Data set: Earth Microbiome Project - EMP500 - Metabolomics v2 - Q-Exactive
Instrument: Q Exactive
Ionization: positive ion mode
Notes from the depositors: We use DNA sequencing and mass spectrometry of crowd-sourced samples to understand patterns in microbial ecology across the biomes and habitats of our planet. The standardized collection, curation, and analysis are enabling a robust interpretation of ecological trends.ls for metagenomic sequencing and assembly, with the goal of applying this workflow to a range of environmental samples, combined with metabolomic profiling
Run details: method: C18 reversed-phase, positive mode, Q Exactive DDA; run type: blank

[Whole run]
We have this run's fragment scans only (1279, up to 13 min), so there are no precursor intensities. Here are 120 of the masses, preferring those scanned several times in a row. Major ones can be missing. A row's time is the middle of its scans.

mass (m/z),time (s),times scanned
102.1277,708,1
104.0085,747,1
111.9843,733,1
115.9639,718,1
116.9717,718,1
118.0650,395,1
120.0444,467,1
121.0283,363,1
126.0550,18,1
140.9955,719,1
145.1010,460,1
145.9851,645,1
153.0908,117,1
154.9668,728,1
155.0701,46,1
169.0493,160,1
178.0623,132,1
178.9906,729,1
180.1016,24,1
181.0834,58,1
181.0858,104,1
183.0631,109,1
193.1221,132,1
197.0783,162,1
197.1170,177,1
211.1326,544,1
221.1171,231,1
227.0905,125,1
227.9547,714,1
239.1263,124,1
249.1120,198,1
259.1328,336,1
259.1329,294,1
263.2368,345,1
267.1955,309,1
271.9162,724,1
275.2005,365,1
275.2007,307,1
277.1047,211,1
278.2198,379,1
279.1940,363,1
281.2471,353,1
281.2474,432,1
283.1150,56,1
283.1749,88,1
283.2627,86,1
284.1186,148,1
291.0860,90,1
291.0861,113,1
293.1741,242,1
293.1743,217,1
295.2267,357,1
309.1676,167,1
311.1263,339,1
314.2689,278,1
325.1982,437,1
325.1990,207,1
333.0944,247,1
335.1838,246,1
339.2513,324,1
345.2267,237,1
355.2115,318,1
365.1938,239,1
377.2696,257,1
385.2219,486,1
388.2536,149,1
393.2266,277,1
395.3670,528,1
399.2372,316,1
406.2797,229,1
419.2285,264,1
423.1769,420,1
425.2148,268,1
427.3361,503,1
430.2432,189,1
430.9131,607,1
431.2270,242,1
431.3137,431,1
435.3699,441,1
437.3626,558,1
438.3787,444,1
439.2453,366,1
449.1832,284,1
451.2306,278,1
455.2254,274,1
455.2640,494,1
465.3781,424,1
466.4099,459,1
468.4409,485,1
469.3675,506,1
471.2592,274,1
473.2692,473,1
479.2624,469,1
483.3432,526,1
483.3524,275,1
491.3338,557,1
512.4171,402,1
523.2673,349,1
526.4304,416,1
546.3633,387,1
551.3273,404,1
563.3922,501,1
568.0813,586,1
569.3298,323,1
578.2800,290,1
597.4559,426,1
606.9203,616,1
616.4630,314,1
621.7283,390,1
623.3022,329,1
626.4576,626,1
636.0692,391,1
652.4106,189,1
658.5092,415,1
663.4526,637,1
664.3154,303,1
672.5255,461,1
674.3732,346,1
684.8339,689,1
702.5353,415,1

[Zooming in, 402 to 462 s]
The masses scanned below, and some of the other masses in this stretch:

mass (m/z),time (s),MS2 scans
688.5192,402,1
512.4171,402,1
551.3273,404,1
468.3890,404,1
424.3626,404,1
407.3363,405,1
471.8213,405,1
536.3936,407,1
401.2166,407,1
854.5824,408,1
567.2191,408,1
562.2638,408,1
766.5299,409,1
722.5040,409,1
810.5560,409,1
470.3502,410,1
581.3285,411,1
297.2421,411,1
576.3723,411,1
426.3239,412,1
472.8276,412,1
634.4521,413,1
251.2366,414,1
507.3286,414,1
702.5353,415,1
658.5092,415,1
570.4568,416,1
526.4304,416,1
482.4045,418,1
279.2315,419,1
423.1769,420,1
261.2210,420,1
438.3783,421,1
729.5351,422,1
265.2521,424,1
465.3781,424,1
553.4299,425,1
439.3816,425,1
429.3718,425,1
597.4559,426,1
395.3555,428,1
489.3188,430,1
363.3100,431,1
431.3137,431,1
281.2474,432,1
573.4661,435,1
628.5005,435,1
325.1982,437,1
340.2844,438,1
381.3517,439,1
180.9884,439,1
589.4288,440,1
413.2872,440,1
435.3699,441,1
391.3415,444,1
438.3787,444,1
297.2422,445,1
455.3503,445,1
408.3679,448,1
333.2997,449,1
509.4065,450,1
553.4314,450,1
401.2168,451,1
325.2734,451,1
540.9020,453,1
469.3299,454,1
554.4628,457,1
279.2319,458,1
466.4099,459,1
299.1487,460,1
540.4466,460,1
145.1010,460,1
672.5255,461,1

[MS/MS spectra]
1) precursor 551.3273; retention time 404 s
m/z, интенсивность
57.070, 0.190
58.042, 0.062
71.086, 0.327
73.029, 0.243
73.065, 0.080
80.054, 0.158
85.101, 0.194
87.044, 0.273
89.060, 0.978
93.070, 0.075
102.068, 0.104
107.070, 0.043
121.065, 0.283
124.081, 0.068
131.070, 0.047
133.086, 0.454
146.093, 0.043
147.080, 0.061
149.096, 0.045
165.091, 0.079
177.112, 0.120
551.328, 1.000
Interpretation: Small ions: 133.086 C6H13O3+, 121.065 C8H9O+, 93.070 C7H9+, 89.060 C4H9O2+, 87.044 C4H7O2+, 85.101 C6H13+, 73.065 C4H9O+, 73.029 C3H5O2+, 71.086 C5H11+, 57.070 C4H9+.

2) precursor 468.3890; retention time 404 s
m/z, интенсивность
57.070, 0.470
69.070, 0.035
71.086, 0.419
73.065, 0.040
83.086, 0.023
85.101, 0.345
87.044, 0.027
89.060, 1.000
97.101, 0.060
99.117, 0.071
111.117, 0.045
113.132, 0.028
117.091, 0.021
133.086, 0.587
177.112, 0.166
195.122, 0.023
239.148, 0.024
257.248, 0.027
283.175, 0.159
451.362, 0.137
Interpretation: Tentatively Hexaethylene glycol monododecyl ether, CCCCCCCCCCCCOCCOCCOCCOCCOCCOCCO or a related isomer (C24H50O7, [M+NH4]+). Likely class: Organooxygen compounds.
Annotated peaks: 57.070: C4H9+ | 71.086: C5H11+ | 73.065: C4H9O+ | 85.101: C6H13+ | 97.101: C7H13+ | 99.117: C7H15+ | 111.117: C8H15+ | 283.175: C12H27O7+ (C12H27N lost) | 451.362: C24H51O7+ (NH3 lost)

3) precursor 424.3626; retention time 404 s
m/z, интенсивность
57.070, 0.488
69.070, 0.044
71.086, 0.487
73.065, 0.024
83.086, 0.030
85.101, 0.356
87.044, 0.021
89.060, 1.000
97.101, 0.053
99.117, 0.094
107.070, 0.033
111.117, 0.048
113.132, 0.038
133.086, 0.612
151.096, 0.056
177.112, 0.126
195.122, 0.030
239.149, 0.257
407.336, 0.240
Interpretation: Tentatively Laureth-5, CCCCCCCCCCCCOCCOCCOCCOCCOCCO or a related isomer (C22H46O6, [M+NH4]+). Likely class: Organooxygen compounds.
Annotated peaks: 57.070: C4H9+ | 69.070: C5H9+ | 71.086: C5H11+ | 85.101: C6H13+ | 97.101: C7H13+ | 99.117: C7H15+ | 111.117: C8H15+ | 151.096: C6H15O4+ | 239.149: C10H23O6+ (C12H27N lost) | 407.336: C22H47O6+ (NH3 lost)

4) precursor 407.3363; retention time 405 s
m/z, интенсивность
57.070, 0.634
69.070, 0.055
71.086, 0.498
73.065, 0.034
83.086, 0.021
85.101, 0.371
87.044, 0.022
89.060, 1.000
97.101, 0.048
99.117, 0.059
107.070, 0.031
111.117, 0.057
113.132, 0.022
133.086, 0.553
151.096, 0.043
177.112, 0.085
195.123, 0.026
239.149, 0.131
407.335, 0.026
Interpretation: Appears at about the same time as scan 3, and together they fit one molecule, C22H46O6, as [M+NH4]+ there and [M+H]+ here. Putatively Laureth-5 (C22H46O6, [M+H]+): CCCCCCCCCCCCOCCOCCOCCOCCOCCO Chain, branch and double-bond positions are not determined. Compound class: Organic oxygen compounds / Organooxygen compounds.
Annotated peaks: 57.070: C4H9+ | 69.070: C5H9+ | 71.086: C5H11+ | 73.065: C4H9O+ | 83.086: C6H11+ | 85.101: C6H13+ | 87.044: C4H7O2+ | 97.101: C7H13+ | 99.117: C7H15+ | 111.117: C8H15+ | 113.132: C8H17+ | 151.096: C6H15O4+ | 195.123: C8H19O5+ | 239.149: C10H23O6+ (C12H24 lost) | 407.335: C22H47O6+ (precursor)

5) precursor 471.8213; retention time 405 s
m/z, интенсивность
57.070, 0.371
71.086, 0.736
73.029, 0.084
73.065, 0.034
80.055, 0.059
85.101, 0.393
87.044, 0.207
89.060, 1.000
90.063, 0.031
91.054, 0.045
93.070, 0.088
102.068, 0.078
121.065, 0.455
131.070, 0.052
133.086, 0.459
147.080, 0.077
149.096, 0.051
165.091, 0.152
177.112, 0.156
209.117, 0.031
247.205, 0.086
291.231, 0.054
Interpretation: Small ions: 149.096 C10H13O+, 133.086 C6H13O3+, 131.070 C6H11O3+, 121.065 C8H9O+, 93.070 C7H9+, 89.060 C4H9O2+, 87.044 C4H7O2+, 85.101 C6H13+, 73.029 C3H5O2+, 71.086 C5H11+, 57.070 C4H9+.

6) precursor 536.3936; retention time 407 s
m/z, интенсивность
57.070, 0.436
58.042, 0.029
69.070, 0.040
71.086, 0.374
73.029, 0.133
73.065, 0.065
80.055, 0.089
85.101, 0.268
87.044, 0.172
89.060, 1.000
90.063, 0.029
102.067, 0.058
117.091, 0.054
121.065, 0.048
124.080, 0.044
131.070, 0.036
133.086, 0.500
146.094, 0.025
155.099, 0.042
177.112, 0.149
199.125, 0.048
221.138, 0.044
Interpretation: Small ions: 133.086 C6H13O3+, 117.091 C6H13O2+, 89.060 C4H9O2+, 87.044 C4H7O2+, 85.101 C6H13+, 73.065 C4H9O+, 73.029 C3H5O2+, 71.086 C5H11+, 57.070 C4H9+.

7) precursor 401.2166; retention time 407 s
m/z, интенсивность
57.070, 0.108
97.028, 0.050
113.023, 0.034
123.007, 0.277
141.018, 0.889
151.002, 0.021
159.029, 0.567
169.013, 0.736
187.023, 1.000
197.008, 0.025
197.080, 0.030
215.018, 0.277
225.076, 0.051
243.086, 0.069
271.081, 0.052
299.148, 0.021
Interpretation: Ion C20H33O8+, likely [M+H]+ of C20H32O8; structure open. Likely class: Carboxylic acids and derivatives.
Annotated peaks: 57.070: C4H9+ | 97.028: C5H5O2+ | 141.018: C6H5O4+ | 159.029: C6H7O5+ | 169.013: C7H5O5+ | 187.023: C7H7O6+ | 215.018: C8H7O7+ (C12H26O lost) | 225.076: C11H13O5+ (C9H20O3 lost) | 243.086: C11H15O6+ (C9H18O2 lost) | 271.081: C12H15O7+ (C8H18O lost)

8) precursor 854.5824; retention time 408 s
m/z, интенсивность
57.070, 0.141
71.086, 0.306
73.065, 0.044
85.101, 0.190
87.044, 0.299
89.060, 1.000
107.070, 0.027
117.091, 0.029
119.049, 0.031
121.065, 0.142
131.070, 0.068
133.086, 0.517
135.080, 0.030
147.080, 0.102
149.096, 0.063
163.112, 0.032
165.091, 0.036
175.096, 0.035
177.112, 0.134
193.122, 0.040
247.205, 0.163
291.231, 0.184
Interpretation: Tentatively CCCCCCCCCc1ccc(OCCOCCOCCOCCOCCOCCOCCOCCOCCOCCOCCOCCOCCOCCO)cc1 or a related isomer (C43H80O15, [M+NH4]+). Likely class: Phenol ethers.
Chance of each structure for C43H80O15 [M+NH4]+: CCCCCCCCCc1ccc(OCCOCCOCCOCCOCCOCCOCCOCCOCCOCCOCCOCCOCCOCCO)cc1, p=0.33 | CCC(C)CCC(CC)c1ccc(OCCOCCOCCOCCOCCOCCOCCOCCOCCOCCOCCOCCOCCOCCO)cc1, p=0.06 | CCCCCCC(C)(C)c1ccc(OCCOCCOCCOCCOCCOCCOCCOCCOCCOCCOCCOCCOCCOCCO)cc1, p=0.04 | other, p=0.57
Annotated peaks: 57.070: C4H9+ | 71.086: C5H11+ | 73.065: C4H9O+ | 85.101: C6H13+ | 87.044: C4H7O2+ | 89.060: C4H9O2+ | 121.065: C8H9O+ | 131.070: C6H11O3+ | 133.086: C6H13O3+ | 147.080: C10H11O+ | 149.096: C10H13O+ | 177.112: C8H17O4+ | 193.122: C12H17O2+ | 247.205: C17H27O+ | 291.231: C19H31O2+

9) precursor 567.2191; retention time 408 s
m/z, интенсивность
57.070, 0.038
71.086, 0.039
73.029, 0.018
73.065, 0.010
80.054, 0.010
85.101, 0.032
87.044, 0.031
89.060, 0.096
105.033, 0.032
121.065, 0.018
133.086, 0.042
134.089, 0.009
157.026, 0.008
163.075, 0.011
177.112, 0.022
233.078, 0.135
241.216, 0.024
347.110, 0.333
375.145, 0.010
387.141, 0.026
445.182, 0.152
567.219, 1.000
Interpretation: Ion C29H36NaO10+, likely [M+Na]+ of C29H36O10; structure open.
Chance of each structure for C29H36O10 [M+Na]+: 10-Deacetylbaccatin III, CC(=O)OC12COC1CC(O)C1(C)C(=O)C(O)C3=C(C)C(O)CC(O)(C(OC(=O)c4ccccc4)C21)C3(C)C, p=0.23 | C=C(C)C12OC3(C)OC1C1C(O)C(C)(O)C(O)C4(O)C(O)C(C)=CC4C1(O3)C(C)C2OC(=O)c1ccccc1, p=0.07 | other, p=0.70
Annotated peaks: 57.070: C4H9+ | 71.086: C5H11+ | 73.029: C3H5O2+ | 85.101: C6H13+ | 87.044: C4H7O2+ | 89.060: C4H9O2+ | 105.033: C7H5O+ | 121.065: C8H9O+ | 133.086: C6H13O3+ | 177.112: C8H17O4+ | 233.078: C11H14NaO4+ | 241.216: C15H29O2+ | 347.110: C16H20NaO7+ | 387.141: C19H24NaO7+ (C10H12O3 lost) | 445.182: C22H30NaO8+ (C7H6O2 lost) | 567.219: C29H36NaO10+ (precursor)

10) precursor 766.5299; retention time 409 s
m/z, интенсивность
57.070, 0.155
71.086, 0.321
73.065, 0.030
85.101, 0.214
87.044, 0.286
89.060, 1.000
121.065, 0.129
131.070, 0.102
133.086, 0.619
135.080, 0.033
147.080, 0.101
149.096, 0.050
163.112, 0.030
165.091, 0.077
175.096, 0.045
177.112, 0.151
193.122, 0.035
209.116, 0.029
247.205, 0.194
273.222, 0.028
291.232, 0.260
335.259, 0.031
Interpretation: Tentatively CCCCCCCCCc1ccc(OCCOCCOCCOCCOCCOCCOCCOCCOCCOCCOCCOCCO)cc1 or a related isomer (C39H72O13, [M+NH4]+).
Chance of each structure for C39H72O13 [M+NH4]+: CCCCCCCCCc1ccc(OCCOCCOCCOCCOCCOCCOCCOCCOCCOCCOCCOCCO)cc1, p=0.33 | CCCCCCC(C)(C)c1ccc(OCCOCCOCCOCCOCCOCCOCCOCCOCCOCCOCCOCCO)cc1, p=0.04 | other, p=0.63
Annotated peaks: 57.070: C4H9+ | 71.086: C5H11+ | 85.101: C6H13+ | 87.044: C4H7O2+ | 89.060: C4H9O2+ | 121.065: C8H9O+ | 131.070: C6H11O3+ | 133.086: C6H13O3+ | 147.080: C10H11O+ | 149.096: C10H13O+ | 165.091: C10H13O2+ | 175.096: C8H15O4+ | 177.112: C8H17O4+ | 247.205: C17H27O+ | 291.232: C19H31O2+

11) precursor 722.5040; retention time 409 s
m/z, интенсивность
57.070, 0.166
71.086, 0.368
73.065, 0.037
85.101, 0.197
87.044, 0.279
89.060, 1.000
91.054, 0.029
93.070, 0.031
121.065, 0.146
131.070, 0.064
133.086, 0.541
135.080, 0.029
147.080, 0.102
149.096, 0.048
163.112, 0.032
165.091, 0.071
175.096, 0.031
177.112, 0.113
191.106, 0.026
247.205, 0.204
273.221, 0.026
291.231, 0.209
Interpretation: Tentatively CCCCCCCCCc1ccc(OCCOCCOCCOCCOCCOCCOCCOCCOCCOCCOCCO)cc1 or a related isomer (C37H68O12, [M+NH4]+). Likely class: Phenol ethers.
Chance of each structure for C37H68O12 [M+NH4]+: CCCCCCCCCc1ccc(OCCOCCOCCOCCOCCOCCOCCOCCOCCOCCOCCO)cc1, p=0.37 | CCCCCCC(C)(C)c1ccc(OCCOCCOCCOCCOCCOCCOCCOCCOCCOCCOCCO)cc1, p=0.11 | CCC(C)CCC(CC)c1ccc(OCCOCCOCCOCCOCCOCCOCCOCCOCCOCCOCCO)cc1, p=0.06 | other, p=0.46
Annotated peaks: 57.070: C4H9+ | 71.086: C5H11+ | 85.101: C6H13+ | 87.044: C4H7O2+ | 89.060: C4H9O2+ | 121.065: C8H9O+ | 131.070: C6H11O3+ | 133.086: C6H13O3+ | 147.080: C10H11O+ | 149.096: C10H13O+ | 165.091: C10H13O2+ | 177.112: C8H17O4+ | 247.205: C17H27O+ | 291.231: C19H31O2+

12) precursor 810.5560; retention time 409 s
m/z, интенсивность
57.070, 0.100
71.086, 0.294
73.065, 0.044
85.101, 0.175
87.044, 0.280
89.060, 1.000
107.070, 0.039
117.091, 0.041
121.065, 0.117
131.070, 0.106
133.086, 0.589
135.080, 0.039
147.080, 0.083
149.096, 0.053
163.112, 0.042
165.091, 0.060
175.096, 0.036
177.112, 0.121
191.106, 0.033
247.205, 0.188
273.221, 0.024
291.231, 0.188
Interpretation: Tentatively CCCCCCCCCc1ccc(OCCOCCOCCOCCOCCOCCOCCOCCOCCOCCOCCOCCOCCO)cc1 or a related isomer (C41H76O14, [M+NH4]+).
Chance of each structure for C41H76O14 [M+NH4]+: CCCCCCCCCc1ccc(OCCOCCOCCOCCOCCOCCOCCOCCOCCOCCOCCOCCOCCO)cc1, p=0.23 | CCCCCCC(C)(C)c1ccc(OCCOCCOCCOCCOCCOCCOCCOCCOCCOCCOCCOCCOCCO)cc1, p=0.05 | CCC(C)CCC(CC)c1ccc(OCCOCCOCCOCCOCCOCCOCCOCCOCCOCCOCCOCCOCCO)cc1, p=0.05 | CCCCCC(C)(CC)c1ccc(OCCOCCOCCOCCOCCOCCOCCOCCOCCOCCOCCOCCOCCO)cc1, p=0.03 | other, p=0.64
Annotated peaks: 57.070: C4H9+ | 71.086: C5H11+ | 73.065: C4H9O+ | 85.101: C6H13+ | 87.044: C4H7O2+ | 89.060: C4H9O2+ | 117.091: C6H13O2+ | 121.065: C8H9O+ | 131.070: C6H11O3+ | 133.086: C6H13O3+ | 147.080: C10H11O+ | 149.096: C10H13O+ | 163.112: C11H15O+ | 165.091: C10H13O2+ | 177.112: C8H17O4+ | 247.205: C17H27O+ | 291.231: C19H31O2+

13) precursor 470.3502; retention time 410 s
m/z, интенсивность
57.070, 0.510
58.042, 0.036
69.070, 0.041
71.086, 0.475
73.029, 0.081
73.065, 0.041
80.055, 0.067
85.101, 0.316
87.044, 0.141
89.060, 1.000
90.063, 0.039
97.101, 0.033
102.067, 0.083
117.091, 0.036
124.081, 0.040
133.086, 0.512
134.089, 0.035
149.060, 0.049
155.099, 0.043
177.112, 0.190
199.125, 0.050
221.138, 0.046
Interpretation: Small ions: 133.086 C6H13O3+, 89.060 C4H9O2+, 87.044 C4H7O2+, 85.101 C6H13+, 73.029 C3H5O2+, 71.086 C5H11+, 57.070 C4H9+.

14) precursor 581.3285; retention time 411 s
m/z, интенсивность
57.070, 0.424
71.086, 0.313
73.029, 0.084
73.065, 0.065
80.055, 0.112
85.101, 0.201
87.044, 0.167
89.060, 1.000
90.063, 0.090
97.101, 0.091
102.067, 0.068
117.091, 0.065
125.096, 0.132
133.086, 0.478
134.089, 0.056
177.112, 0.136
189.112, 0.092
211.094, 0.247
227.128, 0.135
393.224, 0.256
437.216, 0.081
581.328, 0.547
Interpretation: Best ion formula, uncertain: C29H50NaO10+.
Annotated peaks: 57.070: C4H9+ | 71.086: C5H11+ | 73.029: C3H5O2+ | 73.065: C4H9O+ | 85.101: C6H13+ | 87.044: C4H7O2+ | 89.060: C4H9O2+ | 97.101: C7H13+ | 117.091: C6H13O2+ | 125.096: C8H13O+ | 133.086: C6H13O3+ | 177.112: C8H17O4+ | 189.112: C9H17O4+ | 211.094: C9H16NaO4+ | 227.128: C12H19O4+ | 393.224: C20H34NaO6+ (C9H16O4 lost) | 437.216: C21H34NaO8+ (C8H16O2 lost) | 581.328: C29H50NaO10+ (precursor)

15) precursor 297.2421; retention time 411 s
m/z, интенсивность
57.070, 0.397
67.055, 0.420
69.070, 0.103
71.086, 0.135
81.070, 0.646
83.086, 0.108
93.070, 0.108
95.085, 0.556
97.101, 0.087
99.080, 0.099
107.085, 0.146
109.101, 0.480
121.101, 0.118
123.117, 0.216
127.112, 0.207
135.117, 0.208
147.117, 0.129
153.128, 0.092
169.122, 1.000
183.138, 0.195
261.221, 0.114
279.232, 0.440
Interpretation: Composition C18H33O3+; not identified further.
Annotated peaks: 57.070: C4H9+ | 67.055: C5H7+ | 69.070: C5H9+ | 71.086: C5H11+ | 81.070: C6H9+ | 83.086: C6H11+ | 93.070: C7H9+ | 95.085: C7H11+ | 97.101: C7H13+ | 99.080: C6H11O+ (C12H22O2 lost) | 107.085: C8H11+ (C10H22O3 lost) | 109.101: C8H13+ (C10H20O3 lost) | 121.101: C9H13+ (C9H20O3 lost) | 123.117: C9H15+ (C9H18O3 lost) | 127.112: C8H15O+ (C10H18O2 lost) | 135.117: C10H15+ (C8H18O3 lost) | 147.117: C11H15+ | 153.128: C10H17O+ (C8H16O2 lost) | 169.122: C10H17O2+ (C8H16O lost) | 183.138: C11H19O2+ (C7H14O lost) | 261.221: C18H29O+ (2 H2O lost) | 279.232: C18H31O2+ (H2O lost)

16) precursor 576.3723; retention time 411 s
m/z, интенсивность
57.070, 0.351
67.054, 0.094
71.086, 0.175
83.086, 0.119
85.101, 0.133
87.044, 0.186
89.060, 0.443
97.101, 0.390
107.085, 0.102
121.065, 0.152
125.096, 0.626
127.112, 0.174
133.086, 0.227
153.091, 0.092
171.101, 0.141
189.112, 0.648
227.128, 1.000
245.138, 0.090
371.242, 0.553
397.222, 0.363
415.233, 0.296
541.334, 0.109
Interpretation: Best ion formula, uncertain: C29H54NO10+.
Annotated peaks: 57.070: C4H9+ | 67.054: C5H7+ | 71.086: C5H11+ | 83.086: C6H11+ | 85.101: C6H13+ | 87.044: C4H7O2+ | 89.060: C4H9O2+ | 97.101: C7H13+ | 107.085: C8H11+ | 121.065: C8H9O+ | 125.096: C8H13O+ | 127.112: C8H15O+ | 133.086: C6H13O3+ | 153.091: C9H13O2+ | 171.101: C9H15O3+ | 189.112: C9H17O4+ | 227.128: C12H19O4+ | 245.138: C12H21O5+ | 371.242: C20H35O6+ | 415.233: C21H35O8+ (C8H19NO2 lost)

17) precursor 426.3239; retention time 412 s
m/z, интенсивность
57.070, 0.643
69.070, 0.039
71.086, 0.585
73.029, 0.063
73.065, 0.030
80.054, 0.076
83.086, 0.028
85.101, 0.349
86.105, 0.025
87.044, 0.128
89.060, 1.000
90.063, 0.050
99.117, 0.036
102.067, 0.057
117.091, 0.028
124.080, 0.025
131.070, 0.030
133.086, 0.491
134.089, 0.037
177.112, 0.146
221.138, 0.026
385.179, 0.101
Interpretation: Small ions: 133.086 C6H13O3+, 89.060 C4H9O2+, 87.044 C4H7O2+, 85.101 C6H13+, 73.029 C3H5O2+, 71.086 C5H11+, 57.070 C4H9+.

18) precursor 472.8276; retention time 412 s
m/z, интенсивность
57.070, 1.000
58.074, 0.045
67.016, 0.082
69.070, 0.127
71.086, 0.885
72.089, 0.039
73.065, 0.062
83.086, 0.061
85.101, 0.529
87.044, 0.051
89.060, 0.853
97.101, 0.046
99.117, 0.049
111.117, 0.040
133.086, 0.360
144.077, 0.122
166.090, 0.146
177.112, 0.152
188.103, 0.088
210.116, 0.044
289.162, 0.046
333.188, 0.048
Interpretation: Small ions: 144.077 C5H10N3O2+, 133.086 C6H13O3+, 89.060 C4H9O2+, 87.044 C4H7O2+, 85.101 C6H13+, 83.086 C6H11+, 73.065 C4H9O+, 71.086 C5H11+, 69.070 C5H9+, 57.070 C4H9+.

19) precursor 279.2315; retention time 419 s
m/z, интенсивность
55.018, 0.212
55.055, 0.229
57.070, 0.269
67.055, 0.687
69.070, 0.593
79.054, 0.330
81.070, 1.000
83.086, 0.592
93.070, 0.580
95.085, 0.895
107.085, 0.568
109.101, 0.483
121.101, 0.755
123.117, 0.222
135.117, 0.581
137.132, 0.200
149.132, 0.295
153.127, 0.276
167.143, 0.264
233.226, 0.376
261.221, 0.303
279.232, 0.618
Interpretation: Composition C18H31O2+; not identified further. Likely class: Fatty Acyls.
Annotated peaks: 55.018: C3H3O+ | 55.055: C4H7+ | 57.070: C4H9+ | 67.055: C5H7+ | 69.070: C5H9+ | 79.054: C6H7+ | 81.070: C6H9+ (C12H22O2 lost) | 83.086: C6H11+ (C12H20O2 lost) | 93.070: C7H9+ (C11H22O2 lost) | 95.085: C7H11+ (C11H20O2 lost) | 107.085: C8H11+ (C10H20O2 lost) | 109.101: C8H13+ (C10H18O2 lost) | 121.101: C9H13+ (C9H18O2 lost) | 123.117: C9H15+ (C9H16O2 lost) | 135.117: C10H15+ (C8H16O2 lost) | 137.132: C10H17+ (C8H14O2 lost) | 149.132: C11H17+ (C7H14O2 lost) | 153.127: C10H17O+ (C8H14O lost) | 167.143: C11H19O+ (C7H12O lost) | 233.226: C17H29+ (CH2O2 lost) | 261.221: C18H29O+ (H2O lost) | 279.232: C18H31O2+ (precursor)

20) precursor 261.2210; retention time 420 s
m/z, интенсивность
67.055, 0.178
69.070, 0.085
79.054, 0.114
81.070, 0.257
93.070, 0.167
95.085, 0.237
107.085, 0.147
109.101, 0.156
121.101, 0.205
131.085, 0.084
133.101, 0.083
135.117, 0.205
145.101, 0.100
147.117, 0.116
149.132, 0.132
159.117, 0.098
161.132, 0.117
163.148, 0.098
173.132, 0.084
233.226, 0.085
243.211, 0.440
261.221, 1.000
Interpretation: Composition C18H29O+; not identified further. Likely class: Fatty Acyls.
Annotated peaks: 67.055: C5H7+ (C13H22O lost) | 69.070: C5H9+ (C13H20O lost) | 79.054: C6H7+ (C12H22O lost) | 81.070: C6H9+ (C12H20O lost) | 93.070: C7H9+ (C11H20O lost) | 95.085: C7H11+ (C11H18O lost) | 107.085: C8H11+ (C10H18O lost) | 109.101: C8H13+ (C10H16O lost) | 121.101: C9H13+ (C9H16O lost) | 131.085: C10H11+ (C8H18O lost) | 133.101: C10H13+ (C8H16O lost) | 135.117: C10H15+ (C8H14O lost) | 145.101: C11H13+ (C7H16O lost) | 147.117: C11H15+ (C7H14O lost) | 149.132: C11H17+ (C7H12O lost) | 159.117: C12H15+ (C6H14O lost) | 161.132: C12H17+ (C6H12O lost) | 163.148: C12H19+ (C6H10O lost) | 173.132: C13H17+ (C5H12O lost) | 233.226: C17H29+ (CO lost) | 243.211: C18H27+ (H2O lost) | 261.221: C18H29O+ (precursor)

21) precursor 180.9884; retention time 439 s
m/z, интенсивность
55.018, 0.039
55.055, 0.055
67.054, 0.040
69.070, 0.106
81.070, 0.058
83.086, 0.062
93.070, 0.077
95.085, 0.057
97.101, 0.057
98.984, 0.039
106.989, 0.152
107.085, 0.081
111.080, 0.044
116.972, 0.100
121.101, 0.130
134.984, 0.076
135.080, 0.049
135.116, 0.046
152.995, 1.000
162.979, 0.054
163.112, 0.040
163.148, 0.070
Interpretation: Neutral losses: CO to 152.995, CH2O2 + H2O to 116.972, C2H2O3 to 106.989.

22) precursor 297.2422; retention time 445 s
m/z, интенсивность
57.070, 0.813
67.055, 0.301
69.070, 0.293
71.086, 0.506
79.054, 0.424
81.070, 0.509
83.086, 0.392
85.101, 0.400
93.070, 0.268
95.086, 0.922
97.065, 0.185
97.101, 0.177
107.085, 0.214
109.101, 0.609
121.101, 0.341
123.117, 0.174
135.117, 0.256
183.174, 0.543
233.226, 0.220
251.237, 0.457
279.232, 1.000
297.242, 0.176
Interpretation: Composition C18H33O3+; not identified further.
Annotated peaks: 57.070: C4H9+ | 67.055: C5H7+ | 69.070: C5H9+ | 71.086: C5H11+ | 79.054: C6H7+ | 81.070: C6H9+ | 83.086: C6H11+ | 85.101: C6H13+ | 93.070: C7H9+ | 95.086: C7H11+ | 97.065: C6H9O+ | 97.101: C7H13+ | 107.085: C8H11+ (C10H22O3 lost) | 109.101: C8H13+ (C10H20O3 lost) | 121.101: C9H13+ (C9H20O3 lost) | 123.117: C9H15+ (C9H18O3 lost) | 135.117: C10H15+ (C8H18O3 lost) | 183.174: C12H23O+ (C6H10O2 lost) | 233.226: C17H29+ (CH2O2 + H2O lost) | 251.237: C17H31O+ (CH2O2 lost) | 279.232: C18H31O2+ (H2O lost) | 297.242: C18H33O3+ (precursor)

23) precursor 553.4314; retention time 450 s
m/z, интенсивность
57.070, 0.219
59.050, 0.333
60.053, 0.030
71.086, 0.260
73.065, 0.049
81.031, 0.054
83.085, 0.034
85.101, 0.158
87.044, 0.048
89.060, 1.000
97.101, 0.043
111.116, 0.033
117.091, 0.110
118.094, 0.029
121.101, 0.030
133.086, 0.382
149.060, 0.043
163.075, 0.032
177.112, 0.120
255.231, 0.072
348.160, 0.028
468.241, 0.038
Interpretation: Ion C29H61O9+, likely [M+H]+ of C29H60O9; structure open. Likely class: Organooxygen compounds.
Chance of each structure for C29H60O9 [M+H]+: CCCCCCCCCCCCCOCCOCCOCCOCCOCCOCCOCCOCCO, p=0.08 | CCCCCCCCCCCCOCC(C)OCCOCCOCCOCCOCCOCCOCCO, p=0.06 | other, p=0.86
Annotated peaks: 57.070: C4H9+ | 59.050: C3H7O+ | 71.086: C5H11+ | 73.065: C4H9O+ | 85.101: C6H13+ | 87.044: C4H7O2+ | 89.060: C4H9O2+ | 97.101: C7H13+ | 117.091: C6H13O2+ | 133.086: C6H13O3+ | 149.060: C9H9O2+ | 177.112: C8H17O4+ | 255.231: C16H31O2+

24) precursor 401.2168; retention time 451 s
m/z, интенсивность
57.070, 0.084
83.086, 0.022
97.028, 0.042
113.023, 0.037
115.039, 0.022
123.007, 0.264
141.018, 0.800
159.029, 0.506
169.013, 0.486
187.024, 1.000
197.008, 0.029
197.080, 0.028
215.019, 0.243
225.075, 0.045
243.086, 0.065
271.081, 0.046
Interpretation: Ion C20H33O8+, likely [M+H]+ of C20H32O8; structure open. Likely class: Carboxylic acids and derivatives.
Annotated peaks: 57.070: C4H9+ | 97.028: C5H5O2+ | 141.018: C6H5O4+ | 159.029: C6H7O5+ | 169.013: C7H5O5+ | 187.024: C7H7O6+ | 215.019: C8H7O7+ (C12H26O lost) | 225.075: C11H13O5+ (C9H20O3 lost) | 243.086: C11H15O6+ (C9H18O2 lost) | 271.081: C12H15O7+ (C8H18O lost)

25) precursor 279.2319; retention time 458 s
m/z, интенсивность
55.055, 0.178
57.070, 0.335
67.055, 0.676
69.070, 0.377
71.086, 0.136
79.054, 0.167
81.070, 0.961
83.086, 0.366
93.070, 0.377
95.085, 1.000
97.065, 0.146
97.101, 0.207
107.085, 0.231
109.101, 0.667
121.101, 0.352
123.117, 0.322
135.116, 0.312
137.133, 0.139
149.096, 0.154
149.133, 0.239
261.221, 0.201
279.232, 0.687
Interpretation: Composition C18H31O2+; not identified further. Likely class: Fatty Acyls.
Annotated peaks: 55.055: C4H7+ | 57.070: C4H9+ | 67.055: C5H7+ | 69.070: C5H9+ | 71.086: C5H11+ | 79.054: C6H7+ | 81.070: C6H9+ (C12H22O2 lost) | 83.086: C6H11+ (C12H20O2 lost) | 93.070: C7H9+ (C11H22O2 lost) | 95.085: C7H11+ (C11H20O2 lost) | 97.065: C6H9O+ (C12H22O lost) | 97.101: C7H13+ (C11H18O2 lost) | 107.085: C8H11+ (C10H20O2 lost) | 109.101: C8H13+ (C10H18O2 lost) | 121.101: C9H13+ (C9H18O2 lost) | 123.117: C9H15+ (C9H16O2 lost) | 135.116: C10H15+ (C8H16O2 lost) | 137.133: C10H17+ (C8H14O2 lost) | 149.096: C10H13O+ (C8H18O lost) | 149.133: C11H17+ (C7H14O2 lost) | 261.221: C18H29O+ (H2O lost) | 279.232: C18H31O2+ (precursor)

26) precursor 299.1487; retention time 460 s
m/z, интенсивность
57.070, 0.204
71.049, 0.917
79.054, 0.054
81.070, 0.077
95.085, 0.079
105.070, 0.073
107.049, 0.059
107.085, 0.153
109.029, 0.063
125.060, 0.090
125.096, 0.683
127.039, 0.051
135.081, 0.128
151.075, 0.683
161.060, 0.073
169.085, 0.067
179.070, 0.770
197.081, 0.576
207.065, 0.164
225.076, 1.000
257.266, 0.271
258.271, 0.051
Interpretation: Ion C15H23O6+, likely [M+H]+ of C15H22O6; structure open.
Annotated peaks: 57.070: C4H9+ | 71.049: C4H7O+ | 79.054: C6H7+ | 81.070: C6H9+ | 95.085: C7H11+ | 105.070: C8H9+ (C7H14O6 lost) | 107.049: C7H7O+ (C8H16O5 lost) | 107.085: C8H11+ (C7H12O6 lost) | 109.029: C6H5O2+ (C9H18O4 lost) | 125.060: C7H9O2+ (C8H14O4 lost) | 125.096: C8H13O+ (C7H10O5 lost) | 127.039: C6H7O3+ (C9H16O3 lost) | 135.081: C9H11O+ (C6H12O5 lost) | 151.075: C9H11O2+ (C6H12O4 lost) | 161.060: C10H9O2+ | 169.085: C9H13O3+ (C6H10O3 lost) | 179.070: C10H11O3+ (C5H12O3 lost) | 197.081: C10H13O4+ (C5H10O2 lost) | 225.076: C11H13O5+ (C4H10O lost)

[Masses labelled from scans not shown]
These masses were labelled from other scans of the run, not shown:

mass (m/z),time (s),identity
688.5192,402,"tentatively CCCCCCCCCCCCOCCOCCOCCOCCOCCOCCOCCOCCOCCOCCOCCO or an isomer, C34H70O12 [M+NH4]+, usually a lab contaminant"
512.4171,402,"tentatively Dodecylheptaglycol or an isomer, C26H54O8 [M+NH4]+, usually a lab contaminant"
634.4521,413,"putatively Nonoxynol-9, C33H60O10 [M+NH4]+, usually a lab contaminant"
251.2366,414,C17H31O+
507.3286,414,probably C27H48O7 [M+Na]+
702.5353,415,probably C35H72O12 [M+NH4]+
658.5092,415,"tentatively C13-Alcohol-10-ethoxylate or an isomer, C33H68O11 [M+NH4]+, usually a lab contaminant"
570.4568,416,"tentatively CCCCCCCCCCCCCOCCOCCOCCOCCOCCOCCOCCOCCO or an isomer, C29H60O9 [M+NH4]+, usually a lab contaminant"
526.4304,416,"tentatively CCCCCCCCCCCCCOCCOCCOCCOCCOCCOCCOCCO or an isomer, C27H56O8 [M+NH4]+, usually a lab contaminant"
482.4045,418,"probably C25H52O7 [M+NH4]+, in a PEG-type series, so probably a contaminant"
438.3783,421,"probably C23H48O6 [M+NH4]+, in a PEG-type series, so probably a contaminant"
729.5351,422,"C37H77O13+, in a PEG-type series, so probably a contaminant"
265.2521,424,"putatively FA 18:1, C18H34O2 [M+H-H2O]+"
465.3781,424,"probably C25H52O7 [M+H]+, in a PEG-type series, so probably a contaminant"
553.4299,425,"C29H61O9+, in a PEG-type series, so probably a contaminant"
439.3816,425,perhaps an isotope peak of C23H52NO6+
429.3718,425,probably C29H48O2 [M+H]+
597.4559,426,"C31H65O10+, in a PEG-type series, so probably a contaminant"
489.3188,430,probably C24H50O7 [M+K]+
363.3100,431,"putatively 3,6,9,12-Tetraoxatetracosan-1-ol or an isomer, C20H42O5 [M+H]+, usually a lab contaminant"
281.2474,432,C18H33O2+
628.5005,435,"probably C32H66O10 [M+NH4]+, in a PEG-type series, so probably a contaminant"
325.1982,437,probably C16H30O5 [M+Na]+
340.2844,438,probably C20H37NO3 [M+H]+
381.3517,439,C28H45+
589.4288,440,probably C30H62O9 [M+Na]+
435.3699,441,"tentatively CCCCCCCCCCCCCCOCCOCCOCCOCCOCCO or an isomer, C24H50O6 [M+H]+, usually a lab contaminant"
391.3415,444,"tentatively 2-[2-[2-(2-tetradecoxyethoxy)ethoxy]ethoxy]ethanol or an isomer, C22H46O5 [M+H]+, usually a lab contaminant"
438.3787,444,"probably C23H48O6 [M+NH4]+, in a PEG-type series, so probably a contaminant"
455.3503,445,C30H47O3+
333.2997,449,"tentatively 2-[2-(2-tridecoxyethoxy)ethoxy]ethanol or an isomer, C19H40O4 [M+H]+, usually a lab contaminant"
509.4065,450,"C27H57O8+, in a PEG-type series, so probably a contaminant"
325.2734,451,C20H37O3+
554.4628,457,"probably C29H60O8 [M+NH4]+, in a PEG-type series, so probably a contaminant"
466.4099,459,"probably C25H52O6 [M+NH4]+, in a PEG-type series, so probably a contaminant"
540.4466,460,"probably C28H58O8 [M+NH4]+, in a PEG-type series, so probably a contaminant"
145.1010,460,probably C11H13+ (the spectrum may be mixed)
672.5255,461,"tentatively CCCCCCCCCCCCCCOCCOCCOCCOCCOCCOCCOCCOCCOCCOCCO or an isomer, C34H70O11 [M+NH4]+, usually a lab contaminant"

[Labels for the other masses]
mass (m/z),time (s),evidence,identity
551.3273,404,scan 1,unknown
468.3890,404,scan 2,"tentatively Hexaethylene glycol monododecyl ether or an isomer, C24H50O7 [M+NH4]+, usually a lab contaminant"
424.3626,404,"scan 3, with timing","probably [M+NH4]+ of the molecule that gives 407.3363 (putatively Laureth-5 or an isomer), usually a lab contaminant"
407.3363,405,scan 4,"putatively Laureth-5 or an isomer, C22H46O6 [M+H]+, usually a lab contaminant"
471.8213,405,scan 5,unknown
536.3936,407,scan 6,unknown
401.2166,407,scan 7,probably C20H32O8 [M+H]+
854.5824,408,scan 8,"tentatively CCCCCCCCCc1ccc(OCCOCCOCCOCCOCCOCCOCCOCCOCCOCCOCCOCCOCCOCCO)cc1 or an isomer, C43H80O15 [M+NH4]+, usually a lab contaminant"
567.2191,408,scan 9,probably C29H36O10 [M+Na]+
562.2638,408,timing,probably [M+NH4]+ of the molecule that gives 567.2191 (C29H36O10)
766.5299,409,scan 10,"tentatively CCCCCCCCCc1ccc(OCCOCCOCCOCCOCCOCCOCCOCCOCCOCCOCCOCCO)cc1 or an isomer, C39H72O13 [M+NH4]+, usually a lab contaminant"
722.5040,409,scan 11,"tentatively CCCCCCCCCc1ccc(OCCOCCOCCOCCOCCOCCOCCOCCOCCOCCOCCO)cc1 or an isomer, C37H68O12 [M+NH4]+, usually a lab contaminant"
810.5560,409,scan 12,"tentatively CCCCCCCCCc1ccc(OCCOCCOCCOCCOCCOCCOCCOCCOCCOCCOCCOCCOCCO)cc1 or an isomer, C41H76O14 [M+NH4]+, usually a lab contaminant"
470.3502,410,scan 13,unknown
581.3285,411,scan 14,tentatively C29H50NaO10+
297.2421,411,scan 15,C18H33O3+
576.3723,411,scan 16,tentatively C29H54NO10+
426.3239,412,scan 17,unknown
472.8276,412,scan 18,unknown
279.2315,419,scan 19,C18H31O2+
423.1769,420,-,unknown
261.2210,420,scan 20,C18H29O+
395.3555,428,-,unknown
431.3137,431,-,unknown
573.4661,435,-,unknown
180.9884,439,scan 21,unknown
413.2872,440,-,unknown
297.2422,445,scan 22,C18H33O3+
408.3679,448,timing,"probably [M+NH4]+ of the molecule that gives 391.3415 (C22H46O5), usually a lab contaminant"
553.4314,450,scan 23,"probably C29H60O9 [M+H]+, in a PEG-type series, so probably a contaminant"
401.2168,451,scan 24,probably C20H32O8 [M+H]+
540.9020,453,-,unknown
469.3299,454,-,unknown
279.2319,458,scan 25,C18H31O2+
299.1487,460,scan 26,probably C15H22O6 [M+H]+

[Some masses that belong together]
- At 405 s, 2 masses probably come from one molecule, putatively Laureth-5 or an isomer (C22H46O6), usually a lab contaminant: 407.3363 [M+H]+ and 424.3626 [M+NH4]+.
- At 408 s, 2 masses probably come from one molecule, C29H36O10: 567.2191 [M+Na]+ and 562.2638 [M+NH4]+.
- At 444 s, 2 masses probably come from one molecule, tentatively 2-[2-[2-(2-tetradecoxyethoxy)ethoxy]ethoxy]ethanol or an isomer (C22H46O5), usually a lab contaminant: 391.3415 [M+H]+ and 408.3679 [M+NH4]+.